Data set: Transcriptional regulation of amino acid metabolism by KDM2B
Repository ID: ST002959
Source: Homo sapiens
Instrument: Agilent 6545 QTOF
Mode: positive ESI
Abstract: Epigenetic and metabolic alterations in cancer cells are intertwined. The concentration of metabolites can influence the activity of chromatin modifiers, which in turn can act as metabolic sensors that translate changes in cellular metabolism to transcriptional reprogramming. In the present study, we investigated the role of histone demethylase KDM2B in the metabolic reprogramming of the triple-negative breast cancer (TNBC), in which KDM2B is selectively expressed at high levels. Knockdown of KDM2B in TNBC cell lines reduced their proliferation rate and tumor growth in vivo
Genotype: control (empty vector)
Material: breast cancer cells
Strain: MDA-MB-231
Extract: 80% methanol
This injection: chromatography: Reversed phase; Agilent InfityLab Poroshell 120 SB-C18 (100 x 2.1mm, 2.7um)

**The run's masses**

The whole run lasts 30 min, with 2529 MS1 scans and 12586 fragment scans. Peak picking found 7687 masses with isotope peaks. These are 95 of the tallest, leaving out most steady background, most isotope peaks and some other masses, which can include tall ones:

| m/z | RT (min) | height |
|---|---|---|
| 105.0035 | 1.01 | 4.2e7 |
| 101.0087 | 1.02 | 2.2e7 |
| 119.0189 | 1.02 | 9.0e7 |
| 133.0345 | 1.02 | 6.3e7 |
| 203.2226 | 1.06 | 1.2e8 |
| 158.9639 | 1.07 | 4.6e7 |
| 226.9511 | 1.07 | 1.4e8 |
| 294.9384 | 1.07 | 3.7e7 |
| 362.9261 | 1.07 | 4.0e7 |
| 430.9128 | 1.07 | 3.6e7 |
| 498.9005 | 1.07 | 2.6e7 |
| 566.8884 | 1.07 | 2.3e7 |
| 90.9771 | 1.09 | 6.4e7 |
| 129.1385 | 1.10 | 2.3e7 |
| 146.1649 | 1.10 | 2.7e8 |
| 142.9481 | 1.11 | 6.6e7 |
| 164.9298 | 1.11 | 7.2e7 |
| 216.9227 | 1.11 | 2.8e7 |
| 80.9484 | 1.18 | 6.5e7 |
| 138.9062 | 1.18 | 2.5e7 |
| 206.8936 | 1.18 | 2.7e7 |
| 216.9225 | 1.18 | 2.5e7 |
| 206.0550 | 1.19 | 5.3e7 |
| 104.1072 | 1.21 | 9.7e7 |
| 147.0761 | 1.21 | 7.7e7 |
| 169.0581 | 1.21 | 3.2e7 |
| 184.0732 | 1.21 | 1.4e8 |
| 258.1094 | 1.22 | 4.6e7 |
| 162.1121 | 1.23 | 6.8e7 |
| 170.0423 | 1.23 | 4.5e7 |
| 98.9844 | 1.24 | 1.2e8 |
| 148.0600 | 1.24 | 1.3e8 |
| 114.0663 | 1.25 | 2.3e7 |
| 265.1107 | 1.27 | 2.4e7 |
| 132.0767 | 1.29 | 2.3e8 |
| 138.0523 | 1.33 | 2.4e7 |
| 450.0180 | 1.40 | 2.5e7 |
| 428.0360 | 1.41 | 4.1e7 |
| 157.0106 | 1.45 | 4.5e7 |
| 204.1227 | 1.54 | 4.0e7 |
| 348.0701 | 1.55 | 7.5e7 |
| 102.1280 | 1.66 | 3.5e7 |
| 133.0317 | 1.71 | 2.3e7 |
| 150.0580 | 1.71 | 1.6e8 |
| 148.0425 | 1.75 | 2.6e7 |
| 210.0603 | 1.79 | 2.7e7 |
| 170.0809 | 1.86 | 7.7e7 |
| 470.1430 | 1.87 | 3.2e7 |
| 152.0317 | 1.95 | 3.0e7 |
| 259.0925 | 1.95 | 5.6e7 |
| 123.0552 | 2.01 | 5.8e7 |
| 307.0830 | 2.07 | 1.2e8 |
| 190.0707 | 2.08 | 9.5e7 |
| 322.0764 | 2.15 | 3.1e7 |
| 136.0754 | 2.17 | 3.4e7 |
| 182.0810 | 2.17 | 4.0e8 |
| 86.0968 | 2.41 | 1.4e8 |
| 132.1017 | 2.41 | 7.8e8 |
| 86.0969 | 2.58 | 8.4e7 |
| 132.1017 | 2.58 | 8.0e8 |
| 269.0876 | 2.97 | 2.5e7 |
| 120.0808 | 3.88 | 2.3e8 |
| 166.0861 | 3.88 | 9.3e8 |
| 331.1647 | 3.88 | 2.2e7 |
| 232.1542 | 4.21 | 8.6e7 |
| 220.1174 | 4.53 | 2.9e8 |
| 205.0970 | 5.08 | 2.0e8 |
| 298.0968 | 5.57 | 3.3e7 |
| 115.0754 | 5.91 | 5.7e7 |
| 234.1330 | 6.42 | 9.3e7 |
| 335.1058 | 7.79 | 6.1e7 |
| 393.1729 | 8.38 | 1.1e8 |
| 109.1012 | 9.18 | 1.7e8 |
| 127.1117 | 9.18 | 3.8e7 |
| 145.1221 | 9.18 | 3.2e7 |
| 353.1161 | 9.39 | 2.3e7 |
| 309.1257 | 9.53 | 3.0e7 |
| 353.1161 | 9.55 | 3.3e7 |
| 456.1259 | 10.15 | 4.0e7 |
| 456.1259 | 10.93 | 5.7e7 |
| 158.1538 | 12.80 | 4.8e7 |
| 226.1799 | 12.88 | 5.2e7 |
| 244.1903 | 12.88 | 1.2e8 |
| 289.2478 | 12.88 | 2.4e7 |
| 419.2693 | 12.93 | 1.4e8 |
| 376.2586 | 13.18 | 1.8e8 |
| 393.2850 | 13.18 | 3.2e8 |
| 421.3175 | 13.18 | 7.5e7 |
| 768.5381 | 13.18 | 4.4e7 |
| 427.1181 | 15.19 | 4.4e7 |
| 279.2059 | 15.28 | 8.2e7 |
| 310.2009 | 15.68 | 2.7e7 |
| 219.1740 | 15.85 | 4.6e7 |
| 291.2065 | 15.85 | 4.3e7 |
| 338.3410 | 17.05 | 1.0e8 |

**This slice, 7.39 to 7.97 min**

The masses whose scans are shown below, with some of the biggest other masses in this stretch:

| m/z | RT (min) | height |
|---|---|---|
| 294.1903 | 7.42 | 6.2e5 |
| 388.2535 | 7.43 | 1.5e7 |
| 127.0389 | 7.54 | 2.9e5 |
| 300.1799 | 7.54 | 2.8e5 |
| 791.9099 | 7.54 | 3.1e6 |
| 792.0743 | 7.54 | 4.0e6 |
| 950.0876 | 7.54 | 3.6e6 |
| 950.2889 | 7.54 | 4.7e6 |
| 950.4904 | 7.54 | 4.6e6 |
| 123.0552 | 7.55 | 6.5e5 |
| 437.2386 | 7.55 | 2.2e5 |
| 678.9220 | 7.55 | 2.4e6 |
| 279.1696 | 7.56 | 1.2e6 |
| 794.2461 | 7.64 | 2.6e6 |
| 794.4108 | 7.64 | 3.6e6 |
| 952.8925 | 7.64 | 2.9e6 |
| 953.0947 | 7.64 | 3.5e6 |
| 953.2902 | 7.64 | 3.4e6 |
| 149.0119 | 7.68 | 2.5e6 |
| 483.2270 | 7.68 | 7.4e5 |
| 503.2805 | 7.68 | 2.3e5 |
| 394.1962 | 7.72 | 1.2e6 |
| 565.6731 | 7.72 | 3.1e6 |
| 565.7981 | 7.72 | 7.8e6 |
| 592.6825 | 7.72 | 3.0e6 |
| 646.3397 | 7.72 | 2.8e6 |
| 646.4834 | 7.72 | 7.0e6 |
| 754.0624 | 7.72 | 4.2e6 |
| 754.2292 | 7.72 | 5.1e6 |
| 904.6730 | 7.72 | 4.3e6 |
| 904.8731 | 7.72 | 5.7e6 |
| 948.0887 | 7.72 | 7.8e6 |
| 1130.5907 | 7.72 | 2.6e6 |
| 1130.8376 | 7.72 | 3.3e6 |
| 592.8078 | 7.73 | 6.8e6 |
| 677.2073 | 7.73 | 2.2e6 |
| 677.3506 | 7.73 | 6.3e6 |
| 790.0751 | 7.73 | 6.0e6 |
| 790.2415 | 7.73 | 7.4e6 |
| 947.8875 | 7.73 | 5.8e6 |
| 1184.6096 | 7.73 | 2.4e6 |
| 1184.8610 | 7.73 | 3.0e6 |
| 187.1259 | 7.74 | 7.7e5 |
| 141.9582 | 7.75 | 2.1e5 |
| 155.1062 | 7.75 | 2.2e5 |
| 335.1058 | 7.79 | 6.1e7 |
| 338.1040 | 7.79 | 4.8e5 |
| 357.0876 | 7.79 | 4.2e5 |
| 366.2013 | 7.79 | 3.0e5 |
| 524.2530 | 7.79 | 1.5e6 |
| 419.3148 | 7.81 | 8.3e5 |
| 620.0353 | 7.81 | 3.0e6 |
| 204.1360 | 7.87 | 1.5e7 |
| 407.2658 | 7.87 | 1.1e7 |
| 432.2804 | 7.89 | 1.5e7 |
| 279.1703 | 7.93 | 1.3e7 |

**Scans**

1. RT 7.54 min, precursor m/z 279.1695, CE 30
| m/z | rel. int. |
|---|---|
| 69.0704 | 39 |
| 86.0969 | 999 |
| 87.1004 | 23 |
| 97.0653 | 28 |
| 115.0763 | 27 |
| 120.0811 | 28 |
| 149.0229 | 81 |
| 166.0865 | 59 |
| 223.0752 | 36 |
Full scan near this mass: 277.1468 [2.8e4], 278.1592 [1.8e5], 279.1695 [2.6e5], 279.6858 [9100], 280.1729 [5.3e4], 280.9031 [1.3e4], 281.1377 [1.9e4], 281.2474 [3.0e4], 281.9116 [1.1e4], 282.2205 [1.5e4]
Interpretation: C15H23N2O3+; most likely C15H22N2O3 as [M+H]+. No structure assigned. Likely class: Carboxylic acids and derivatives.
Annotated peaks: 86.0969 C5H12N+ loss of C10H11NO3; 149.0229 C8H5O3+ loss of C7H18N2; 166.0865 C9H12NO2+ loss of C6H11NO
Possible structures for C15H22N2O3 [M+H]+ (probability): H-Ile-Phe, CCC(C)C(N)C(=O)NC(Cc1ccccc1)C(=O)O: 0.17; H-Leu-Phe-OH, CC(C)CC(N)C(=O)NC(Cc1ccccc1)C(=O)O: 0.06; not listed: 0.77

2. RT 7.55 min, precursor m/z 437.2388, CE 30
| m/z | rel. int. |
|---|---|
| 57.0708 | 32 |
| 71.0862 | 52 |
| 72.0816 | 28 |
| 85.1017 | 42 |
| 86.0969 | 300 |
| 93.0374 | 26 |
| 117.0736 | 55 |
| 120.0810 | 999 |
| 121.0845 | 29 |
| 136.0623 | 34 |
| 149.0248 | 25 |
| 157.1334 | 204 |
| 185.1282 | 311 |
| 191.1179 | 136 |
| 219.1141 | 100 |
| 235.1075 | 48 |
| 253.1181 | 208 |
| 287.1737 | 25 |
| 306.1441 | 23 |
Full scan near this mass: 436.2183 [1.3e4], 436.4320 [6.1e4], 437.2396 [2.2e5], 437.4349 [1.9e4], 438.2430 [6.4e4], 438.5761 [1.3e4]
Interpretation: C21H33N4O6+; most likely C21H32N4O6 as [M+H]+. No structure assigned. Likely class: Polypeptides.
Annotated peaks: 71.0862 C5H11+; 85.1017 C6H13+; 86.0969 C5H12N+; 120.0810 C8H10N+; 157.1334 C8H17N2O+; 185.1282 C9H17N2O2+; 191.1179 C11H15N2O+; 219.1141 C12H15N2O2+; 235.1075 C12H15N2O3+; 253.1181 C12H17N2O4+ loss of C9H16N2O2

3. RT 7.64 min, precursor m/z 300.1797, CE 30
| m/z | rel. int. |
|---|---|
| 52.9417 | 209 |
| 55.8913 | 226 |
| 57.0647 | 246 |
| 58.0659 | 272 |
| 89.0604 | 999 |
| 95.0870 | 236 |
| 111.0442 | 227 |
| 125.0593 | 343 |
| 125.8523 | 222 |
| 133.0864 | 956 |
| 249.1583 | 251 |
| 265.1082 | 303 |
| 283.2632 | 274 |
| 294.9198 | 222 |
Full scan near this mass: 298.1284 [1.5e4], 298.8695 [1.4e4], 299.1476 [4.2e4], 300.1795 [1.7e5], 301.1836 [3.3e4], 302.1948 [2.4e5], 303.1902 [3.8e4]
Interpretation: Ion formula probably C15H26NO5+.
Annotated peaks: 58.0659 C3H8N+; 89.0604 C4H9O2+; 111.0442 C6H7O2+ loss of C9H19NO3; 125.0593 C7H9O2+ loss of C8H17NO3; 133.0864 C6H13O3+ loss of C9H13NO2
Possible structures for C15H22O5 [M+NH4]+ (probability): COC(CC1OC1C(O)COCc1ccccc1)OC: 0.11; 2-phenyl-1,3,6,9,12-pentaoxacyclotetradecane, c1ccc(C2OCCOCCOCCOCCO2)cc1: 0.05; not listed: 0.84

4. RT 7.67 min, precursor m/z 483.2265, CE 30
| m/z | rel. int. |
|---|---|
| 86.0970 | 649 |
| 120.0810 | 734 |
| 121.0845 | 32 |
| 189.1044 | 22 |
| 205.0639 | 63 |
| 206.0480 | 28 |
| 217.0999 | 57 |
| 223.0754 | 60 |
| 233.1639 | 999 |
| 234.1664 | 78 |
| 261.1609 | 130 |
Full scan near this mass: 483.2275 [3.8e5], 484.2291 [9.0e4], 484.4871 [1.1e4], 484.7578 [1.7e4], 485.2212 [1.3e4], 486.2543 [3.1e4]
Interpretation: Ion formula C22H35N4O6S+; adduct and structure open. Likely class: Polypeptides.
Annotated peaks: 86.0970 C5H12N+; 120.0810 C8H10N+; 261.1609 C15H21N2O2+

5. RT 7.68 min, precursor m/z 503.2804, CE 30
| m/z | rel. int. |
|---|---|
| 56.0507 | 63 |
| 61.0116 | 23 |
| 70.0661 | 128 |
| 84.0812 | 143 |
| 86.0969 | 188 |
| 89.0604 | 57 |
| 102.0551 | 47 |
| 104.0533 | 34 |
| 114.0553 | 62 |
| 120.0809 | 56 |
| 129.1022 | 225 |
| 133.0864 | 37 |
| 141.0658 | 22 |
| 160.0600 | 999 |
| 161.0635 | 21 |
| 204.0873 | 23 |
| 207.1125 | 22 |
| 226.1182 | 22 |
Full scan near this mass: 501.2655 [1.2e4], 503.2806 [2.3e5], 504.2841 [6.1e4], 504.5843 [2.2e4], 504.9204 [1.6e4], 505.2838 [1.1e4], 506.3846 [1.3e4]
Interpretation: Tentatively O=C(O)COCC(=O)NCCOCCOCCOCCOCCOCCOCCOCCO (C20H39NO12, [M+NH4]+). This scan alone may not settle the call.
Annotated peaks: 70.0661 C4H8N+; 84.0812 C5H10N+; 86.0969 C5H12N+; 89.0604 C4H9O2+; 102.0551 C4H8NO2+; 114.0553 C5H8NO2+; 120.0809 C8H10N+; 129.1022 C6H13N2O+; 160.0600 C6H10NO4+
Possible structures for C20H39NO12 [M+NH4]+ (probability): O=C(O)COCC(=O)NCCOCCOCCOCCOCCOCCOCCOCCO: 0.62; not listed: 0.38

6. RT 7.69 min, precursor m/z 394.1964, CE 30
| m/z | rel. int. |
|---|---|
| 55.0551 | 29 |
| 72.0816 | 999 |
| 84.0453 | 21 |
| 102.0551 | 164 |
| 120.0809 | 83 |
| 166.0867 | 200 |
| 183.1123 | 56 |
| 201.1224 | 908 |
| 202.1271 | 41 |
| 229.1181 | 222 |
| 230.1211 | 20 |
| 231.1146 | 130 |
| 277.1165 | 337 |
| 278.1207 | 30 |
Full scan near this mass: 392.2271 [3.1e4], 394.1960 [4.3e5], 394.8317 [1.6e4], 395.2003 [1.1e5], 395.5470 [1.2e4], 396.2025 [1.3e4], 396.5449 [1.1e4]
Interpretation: [M+H]+ of C19H27N3O6; a weak lead is Val-Glu-Phe, CC(C)C(N)C(=O)NC(CCC(=O)O)C(=O)NC(Cc1ccccc1)C(=O)O or something close to it. Likely class: Carboxylic acids and derivatives.
Annotated peaks: 72.0816 C4H10N+; 102.0551 C4H8NO2+; 120.0809 C8H10N+; 166.0867 C9H12NO2+; 229.1181 C10H17N2O4+ loss of C9H11NO2

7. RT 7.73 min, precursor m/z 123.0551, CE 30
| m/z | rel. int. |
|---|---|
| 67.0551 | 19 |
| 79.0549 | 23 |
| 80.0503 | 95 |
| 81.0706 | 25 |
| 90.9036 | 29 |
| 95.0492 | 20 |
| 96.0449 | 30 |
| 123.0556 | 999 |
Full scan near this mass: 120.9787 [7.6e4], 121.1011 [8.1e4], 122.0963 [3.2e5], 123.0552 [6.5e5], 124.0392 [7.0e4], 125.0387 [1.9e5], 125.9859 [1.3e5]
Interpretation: Likely Nicotinamide, NC(=O)c1cccnc1 or a close isomer (C6H6N2O, [M+H]+). Likely class: Pyridines and derivatives.
Annotated peaks: 67.0551 C5H7+ loss of CN2O; 80.0503 C5H6N+ loss of HNCO; 96.0449 C5H6NO+ loss of HCN; 123.0556 precursor
Possible structures for C6H6N2O [M+H]+ (probability): Nicotinamide, NC(=O)c1cccnc1: 0.44; Isonicotinamide, NC(=O)c1ccncc1: 0.05; not listed: 0.51

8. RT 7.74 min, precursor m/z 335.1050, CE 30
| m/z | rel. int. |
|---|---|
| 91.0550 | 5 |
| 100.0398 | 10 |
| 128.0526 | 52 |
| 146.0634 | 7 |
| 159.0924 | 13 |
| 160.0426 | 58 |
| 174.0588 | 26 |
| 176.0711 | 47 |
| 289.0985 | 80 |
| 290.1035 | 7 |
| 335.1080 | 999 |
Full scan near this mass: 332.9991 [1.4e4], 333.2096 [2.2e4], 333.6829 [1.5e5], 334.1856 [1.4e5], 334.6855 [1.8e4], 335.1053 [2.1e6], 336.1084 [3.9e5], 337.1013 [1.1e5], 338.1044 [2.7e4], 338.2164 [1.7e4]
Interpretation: Neutral formula C16H18N2O4S ([M+H]+); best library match Penicillin G, SMILES CC1(C)SC2C(NC(=O)Cc3ccccc3)C(=O)N2C1C(=O)O. (Carboxylic acids and derivatives).
Annotated peaks: 100.0398 C4H6NO2+; 128.0526 C6H10NS+; 146.0634 C6H12NOS+ loss of C10H7NO3; 159.0924 C10H11N2+ loss of C6H8O4S; 160.0426 C6H10NO2S+ loss of C10H9NO2; 174.0588 C7H12NO2S+ loss of C9H7NO2; 176.0711 C10H10NO2+ loss of C6H9NO2S; 335.1080 precursor

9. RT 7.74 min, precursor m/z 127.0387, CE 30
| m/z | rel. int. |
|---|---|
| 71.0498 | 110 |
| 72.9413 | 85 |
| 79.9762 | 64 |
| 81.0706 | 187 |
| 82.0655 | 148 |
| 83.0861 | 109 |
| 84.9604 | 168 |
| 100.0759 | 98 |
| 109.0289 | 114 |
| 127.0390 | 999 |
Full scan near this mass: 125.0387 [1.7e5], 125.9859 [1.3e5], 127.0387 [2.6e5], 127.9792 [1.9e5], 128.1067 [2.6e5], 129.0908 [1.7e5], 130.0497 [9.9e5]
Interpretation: Ion formula probably C6H7O3+.

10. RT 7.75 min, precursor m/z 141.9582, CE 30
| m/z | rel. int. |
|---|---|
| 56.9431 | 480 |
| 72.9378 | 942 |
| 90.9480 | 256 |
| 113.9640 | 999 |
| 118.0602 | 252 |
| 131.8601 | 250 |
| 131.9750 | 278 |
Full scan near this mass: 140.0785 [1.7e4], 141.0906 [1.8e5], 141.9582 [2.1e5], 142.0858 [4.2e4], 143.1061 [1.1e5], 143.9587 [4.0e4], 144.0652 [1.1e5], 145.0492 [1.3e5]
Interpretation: Reads as inorganic or metal-containing ion.

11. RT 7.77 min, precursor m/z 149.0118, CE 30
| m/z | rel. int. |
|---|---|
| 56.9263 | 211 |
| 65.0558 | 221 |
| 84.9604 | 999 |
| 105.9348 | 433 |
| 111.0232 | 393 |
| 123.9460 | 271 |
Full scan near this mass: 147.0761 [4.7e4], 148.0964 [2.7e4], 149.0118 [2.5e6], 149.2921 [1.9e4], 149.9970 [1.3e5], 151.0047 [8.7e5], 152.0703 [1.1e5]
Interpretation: Reads as inorganic or metal-containing ion.

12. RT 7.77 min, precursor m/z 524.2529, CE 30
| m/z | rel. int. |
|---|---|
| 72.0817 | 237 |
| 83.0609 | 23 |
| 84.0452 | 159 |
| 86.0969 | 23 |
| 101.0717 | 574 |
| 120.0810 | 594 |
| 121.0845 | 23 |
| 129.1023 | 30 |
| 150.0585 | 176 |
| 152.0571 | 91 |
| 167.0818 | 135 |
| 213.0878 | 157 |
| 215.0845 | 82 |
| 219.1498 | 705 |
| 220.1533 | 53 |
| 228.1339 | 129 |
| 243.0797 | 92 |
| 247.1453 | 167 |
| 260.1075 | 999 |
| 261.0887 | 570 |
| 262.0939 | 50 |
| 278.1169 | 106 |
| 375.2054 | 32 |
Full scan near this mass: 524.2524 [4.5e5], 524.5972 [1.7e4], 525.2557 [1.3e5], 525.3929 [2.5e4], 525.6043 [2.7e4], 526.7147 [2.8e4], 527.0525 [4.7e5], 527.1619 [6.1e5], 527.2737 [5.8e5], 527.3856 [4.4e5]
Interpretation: C24H38N5O6S+; most likely C24H37N5O6S as [M+H]+. No structure assigned.
Annotated peaks: 72.0817 C4H10N+; 84.0452 C4H6NO+; 101.0717 C4H9N2O+; 120.0810 C8H10N+; 150.0585 C5H12NO2S+; 152.0571 C5H6N5O+; 167.0818 C8H11N2O2+; 213.0878 C9H13N2O4+; 219.1498 C13H19N2O+; 247.1453 C14H19N2O2+; 261.0887 C13H13N2O4+
Possible structures for C24H37N5O6S [M+H]+ (probability): CSCCC(NC(=O)C(CCC(N)=O)NC(=O)C(NC(=O)C(N)Cc1ccccc1)C(C)C)C(=O)O (in silico): 0.22; not listed: 0.78

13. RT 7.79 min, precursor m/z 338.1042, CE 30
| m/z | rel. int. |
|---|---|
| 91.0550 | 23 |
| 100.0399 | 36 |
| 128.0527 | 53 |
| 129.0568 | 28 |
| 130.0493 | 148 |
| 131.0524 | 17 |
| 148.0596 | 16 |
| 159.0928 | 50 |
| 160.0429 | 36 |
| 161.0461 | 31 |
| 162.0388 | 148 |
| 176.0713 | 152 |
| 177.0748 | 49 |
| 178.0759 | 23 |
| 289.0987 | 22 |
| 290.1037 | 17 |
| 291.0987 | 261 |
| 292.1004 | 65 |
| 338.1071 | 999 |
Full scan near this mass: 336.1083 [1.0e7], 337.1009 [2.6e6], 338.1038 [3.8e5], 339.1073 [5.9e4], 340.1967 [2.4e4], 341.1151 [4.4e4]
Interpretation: Small ions: 100.0399 C4H6NO2+, 91.0550 C7H7+.

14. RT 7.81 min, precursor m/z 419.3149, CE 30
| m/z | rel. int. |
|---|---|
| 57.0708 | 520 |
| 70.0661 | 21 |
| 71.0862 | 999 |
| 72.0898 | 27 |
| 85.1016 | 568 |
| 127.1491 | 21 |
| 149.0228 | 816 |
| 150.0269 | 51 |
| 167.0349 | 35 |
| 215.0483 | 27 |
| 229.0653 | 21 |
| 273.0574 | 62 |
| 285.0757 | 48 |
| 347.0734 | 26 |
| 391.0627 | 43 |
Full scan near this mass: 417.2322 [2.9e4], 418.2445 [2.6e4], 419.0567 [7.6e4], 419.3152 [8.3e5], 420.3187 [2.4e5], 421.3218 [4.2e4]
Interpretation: C26H43O4+; most likely C26H42O4 as [M+H]+. No structure assigned. This spectrum alone may not be enough to confirm it.
Annotated peaks: 57.0708 C4H9+; 71.0862 C5H11+; 85.1016 C6H13+; 149.0228 C8H5O3+

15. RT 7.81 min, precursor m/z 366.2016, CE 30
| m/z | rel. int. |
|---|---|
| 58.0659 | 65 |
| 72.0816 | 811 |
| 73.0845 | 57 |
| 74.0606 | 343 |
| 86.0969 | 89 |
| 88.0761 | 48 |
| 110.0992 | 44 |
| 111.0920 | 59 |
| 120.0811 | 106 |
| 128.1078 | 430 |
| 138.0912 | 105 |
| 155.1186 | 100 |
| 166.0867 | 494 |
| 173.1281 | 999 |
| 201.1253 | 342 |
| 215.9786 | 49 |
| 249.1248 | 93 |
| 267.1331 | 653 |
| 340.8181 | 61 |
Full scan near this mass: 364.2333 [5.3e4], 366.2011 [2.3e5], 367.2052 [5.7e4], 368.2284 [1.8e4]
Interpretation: [M+H]+ of C18H27N3O5; a weak lead is Val-Thr-Phe, CC(C)C(N)C(=O)NC(C(=O)NC(Cc1ccccc1)C(=O)O)C(C)O or something close to it. Likely class: Polypeptides.
Annotated peaks: 58.0659 C3H8N+; 72.0816 C4H10N+; 74.0606 C3H8NO+; 86.0969 C5H12N+; 88.0761 C4H10NO+; 111.0920 C6H11N2+; 120.0811 C8H10N+; 128.1078 C7H14NO+; 138.0912 C8H12NO+; 155.1186 C8H15N2O+; 166.0867 C9H12NO2+; 173.1281 C8H17N2O2+ loss of C10H11NO3; 249.1248 C13H17N2O3+ loss of C5H11NO2

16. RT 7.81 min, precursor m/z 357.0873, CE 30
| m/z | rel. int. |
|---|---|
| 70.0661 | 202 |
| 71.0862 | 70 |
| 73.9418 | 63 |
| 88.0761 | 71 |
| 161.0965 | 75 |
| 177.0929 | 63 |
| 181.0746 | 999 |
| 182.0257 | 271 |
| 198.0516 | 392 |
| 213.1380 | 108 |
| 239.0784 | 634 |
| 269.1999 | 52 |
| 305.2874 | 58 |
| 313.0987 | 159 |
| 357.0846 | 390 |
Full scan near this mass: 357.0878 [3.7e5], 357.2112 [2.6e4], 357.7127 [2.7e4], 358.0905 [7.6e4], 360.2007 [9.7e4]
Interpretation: Elutes with scan 8, and together they fit one molecule, C16H18N2O4S, as [M+H]+ there and [M+Na]+ here. Likely Penicillin G, CC1(C)SC2C(NC(=O)Cc3ccccc3)C(=O)N2C1C(=O)O or a close isomer (C16H18N2O4S, [M+Na]+). This ion alone may not settle the call.
Annotated peaks: 70.0661 C4H8N+; 71.0862 C5H11+; 88.0761 C4H10NO+; 161.0965 C11H13O+ loss of C5H5N2NaO3S; 181.0746 C10H10N2Na+ loss of C6H8O4S; 182.0257 C6H9NNaO2S+ loss of C10H9NO2; 313.0987 C15H18N2NaO2S+ loss of CO2

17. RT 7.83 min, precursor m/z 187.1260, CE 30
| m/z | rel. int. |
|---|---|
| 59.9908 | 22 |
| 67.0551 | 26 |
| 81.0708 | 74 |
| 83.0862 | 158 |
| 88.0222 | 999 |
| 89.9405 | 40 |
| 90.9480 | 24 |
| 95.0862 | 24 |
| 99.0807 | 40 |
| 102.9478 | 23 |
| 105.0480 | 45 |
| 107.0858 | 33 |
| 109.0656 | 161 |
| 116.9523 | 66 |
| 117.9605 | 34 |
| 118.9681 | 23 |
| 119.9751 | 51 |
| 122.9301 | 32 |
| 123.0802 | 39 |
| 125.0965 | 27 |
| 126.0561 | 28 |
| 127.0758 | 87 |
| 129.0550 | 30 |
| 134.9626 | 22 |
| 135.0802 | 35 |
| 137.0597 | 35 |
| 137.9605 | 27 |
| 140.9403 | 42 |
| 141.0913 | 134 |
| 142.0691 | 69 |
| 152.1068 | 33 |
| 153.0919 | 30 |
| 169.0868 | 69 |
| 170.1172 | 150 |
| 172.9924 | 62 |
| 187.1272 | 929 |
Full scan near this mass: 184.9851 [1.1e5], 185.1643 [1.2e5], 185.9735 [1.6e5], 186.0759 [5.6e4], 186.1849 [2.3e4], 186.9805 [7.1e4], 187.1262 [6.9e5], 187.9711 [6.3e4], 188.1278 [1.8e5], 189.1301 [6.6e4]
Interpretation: Small ions: 83.0862 C6H11+.

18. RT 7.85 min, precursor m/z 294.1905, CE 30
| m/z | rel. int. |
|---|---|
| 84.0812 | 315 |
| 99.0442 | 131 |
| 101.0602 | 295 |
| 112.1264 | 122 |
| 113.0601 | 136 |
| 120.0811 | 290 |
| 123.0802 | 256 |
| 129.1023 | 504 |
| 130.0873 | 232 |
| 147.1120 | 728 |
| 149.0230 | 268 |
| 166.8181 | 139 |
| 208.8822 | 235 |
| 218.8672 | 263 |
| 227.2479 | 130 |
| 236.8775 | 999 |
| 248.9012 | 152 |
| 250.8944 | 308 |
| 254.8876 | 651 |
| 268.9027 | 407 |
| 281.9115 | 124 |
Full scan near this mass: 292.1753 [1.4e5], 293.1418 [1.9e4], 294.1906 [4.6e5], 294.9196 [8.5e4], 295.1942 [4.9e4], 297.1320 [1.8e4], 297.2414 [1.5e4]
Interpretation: Reads as inorganic or metal-containing ion. This scan alone may not settle the call.

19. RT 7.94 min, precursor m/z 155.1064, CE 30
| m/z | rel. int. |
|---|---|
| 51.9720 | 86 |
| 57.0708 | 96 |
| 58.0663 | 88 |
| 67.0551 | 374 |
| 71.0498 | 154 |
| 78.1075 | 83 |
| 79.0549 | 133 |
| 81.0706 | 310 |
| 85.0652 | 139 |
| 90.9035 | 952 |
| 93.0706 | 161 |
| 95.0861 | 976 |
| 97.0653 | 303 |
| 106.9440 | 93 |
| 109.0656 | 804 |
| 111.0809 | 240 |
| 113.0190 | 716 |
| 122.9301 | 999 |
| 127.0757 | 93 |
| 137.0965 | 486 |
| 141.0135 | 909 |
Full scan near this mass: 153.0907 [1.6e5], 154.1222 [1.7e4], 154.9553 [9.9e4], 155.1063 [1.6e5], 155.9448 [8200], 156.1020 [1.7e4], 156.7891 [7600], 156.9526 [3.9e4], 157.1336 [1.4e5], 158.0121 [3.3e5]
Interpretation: C9H15O2+; most likely C9H14O2 as [M+H]+. No structure assigned.
Annotated peaks: 57.0708 C4H9+ loss of C5H6O2; 67.0551 C5H7+ loss of C4H8O2; 71.0498 C4H7O+ loss of C5H8O; 79.0549 C6H7+ loss of C3H8O2; 81.0706 C6H9+ loss of C3H6O2; 85.0652 C5H9O+ loss of C4H6O; 93.0706 C7H9+ loss of C2H6O2; 95.0861 C7H11+ loss of C2H4O2; 97.0653 C6H9O+ loss of C3H6O; 109.0656 C7H9O+ loss of C2H6O; 111.0809 C7H11O+ loss of C2H4O; 127.0757 C7H11O2+ loss of C2H4; 137.0965 C9H13O+ loss of H2O

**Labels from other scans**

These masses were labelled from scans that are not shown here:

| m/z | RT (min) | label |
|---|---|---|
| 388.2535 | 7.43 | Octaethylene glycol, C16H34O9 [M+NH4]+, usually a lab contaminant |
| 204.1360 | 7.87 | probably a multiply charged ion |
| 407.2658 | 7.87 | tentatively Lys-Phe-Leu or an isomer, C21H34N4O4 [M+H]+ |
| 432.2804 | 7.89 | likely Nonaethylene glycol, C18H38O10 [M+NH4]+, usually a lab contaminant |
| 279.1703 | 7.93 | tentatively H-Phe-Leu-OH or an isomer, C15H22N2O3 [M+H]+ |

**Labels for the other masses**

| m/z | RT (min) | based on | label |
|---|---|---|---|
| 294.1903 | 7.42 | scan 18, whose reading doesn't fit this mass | unknown |
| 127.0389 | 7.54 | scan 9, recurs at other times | tentatively C6H7O3+ (perhaps background, or a peak's tail) |
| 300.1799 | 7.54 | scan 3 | tentatively C15H26NO5+ |
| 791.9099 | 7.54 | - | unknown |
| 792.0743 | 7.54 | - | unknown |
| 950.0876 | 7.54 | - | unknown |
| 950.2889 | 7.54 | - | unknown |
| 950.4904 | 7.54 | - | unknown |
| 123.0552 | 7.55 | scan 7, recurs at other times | likely Nicotinamide or an isomer, C6H6N2O [M+H]+ (perhaps background, or a peak's tail) |
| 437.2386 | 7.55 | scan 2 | probably C21H32N4O6 [M+H]+ |
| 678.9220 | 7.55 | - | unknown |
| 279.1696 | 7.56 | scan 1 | probably C15H22N2O3 [M+H]+ |
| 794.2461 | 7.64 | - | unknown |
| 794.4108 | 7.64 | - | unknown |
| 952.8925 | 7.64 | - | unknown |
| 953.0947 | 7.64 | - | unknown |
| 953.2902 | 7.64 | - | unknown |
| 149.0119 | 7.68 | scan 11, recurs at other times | probably an inorganic or metal-containing ion (perhaps background, or a peak's tail) |
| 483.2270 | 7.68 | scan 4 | C22H35N4O6S+ |
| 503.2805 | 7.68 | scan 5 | tentatively O=C(O)COCC(=O)NCCOCCOCCOCCOCCOCCOCCOCCO, C20H39NO12 [M+NH4]+, usually a lab contaminant |
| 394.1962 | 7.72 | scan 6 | tentatively Val-Glu-Phe or an isomer, C19H27N3O6 [M+H]+ |
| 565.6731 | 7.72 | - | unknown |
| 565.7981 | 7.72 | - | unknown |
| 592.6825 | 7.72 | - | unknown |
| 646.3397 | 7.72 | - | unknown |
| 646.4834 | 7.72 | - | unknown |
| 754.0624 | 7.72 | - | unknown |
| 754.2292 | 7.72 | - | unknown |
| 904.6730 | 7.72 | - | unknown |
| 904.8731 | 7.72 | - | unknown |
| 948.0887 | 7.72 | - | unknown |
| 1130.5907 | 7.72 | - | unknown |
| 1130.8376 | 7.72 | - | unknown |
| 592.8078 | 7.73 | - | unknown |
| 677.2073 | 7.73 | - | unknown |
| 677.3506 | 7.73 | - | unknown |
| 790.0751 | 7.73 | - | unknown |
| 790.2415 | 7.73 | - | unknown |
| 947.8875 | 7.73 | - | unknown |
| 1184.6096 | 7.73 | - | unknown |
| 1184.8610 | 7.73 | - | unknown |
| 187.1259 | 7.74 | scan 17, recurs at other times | unknown (perhaps background, or a peak's tail) |
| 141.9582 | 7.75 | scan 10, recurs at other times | probably an inorganic or metal-containing ion (perhaps background, or a peak's tail) |
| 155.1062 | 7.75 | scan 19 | probably C9H14O2 [M+H]+ |
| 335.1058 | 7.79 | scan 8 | putatively Penicillin G, C16H18N2O4S [M+H]+ |
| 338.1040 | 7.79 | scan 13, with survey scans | probably an isotope peak of 335.1058 |
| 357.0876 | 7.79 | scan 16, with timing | probably [M+Na]+ of the molecule that gives 335.1058 (putatively Penicillin G) |
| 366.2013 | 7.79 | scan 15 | tentatively Val-Thr-Phe or an isomer, C18H27N3O5 [M+H]+ |
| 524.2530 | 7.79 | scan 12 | probably C24H37N5O6S [M+H]+ |
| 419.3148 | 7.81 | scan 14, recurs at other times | probably C26H42O4 [M+H]+ (perhaps background, or a peak's tail) |
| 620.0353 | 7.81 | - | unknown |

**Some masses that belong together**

- At 7.79 min, 2 masses probably come from one molecule, putatively Penicillin G (C16H18N2O4S): 335.1058 [M+H]+ and 357.0876 [M+Na]+.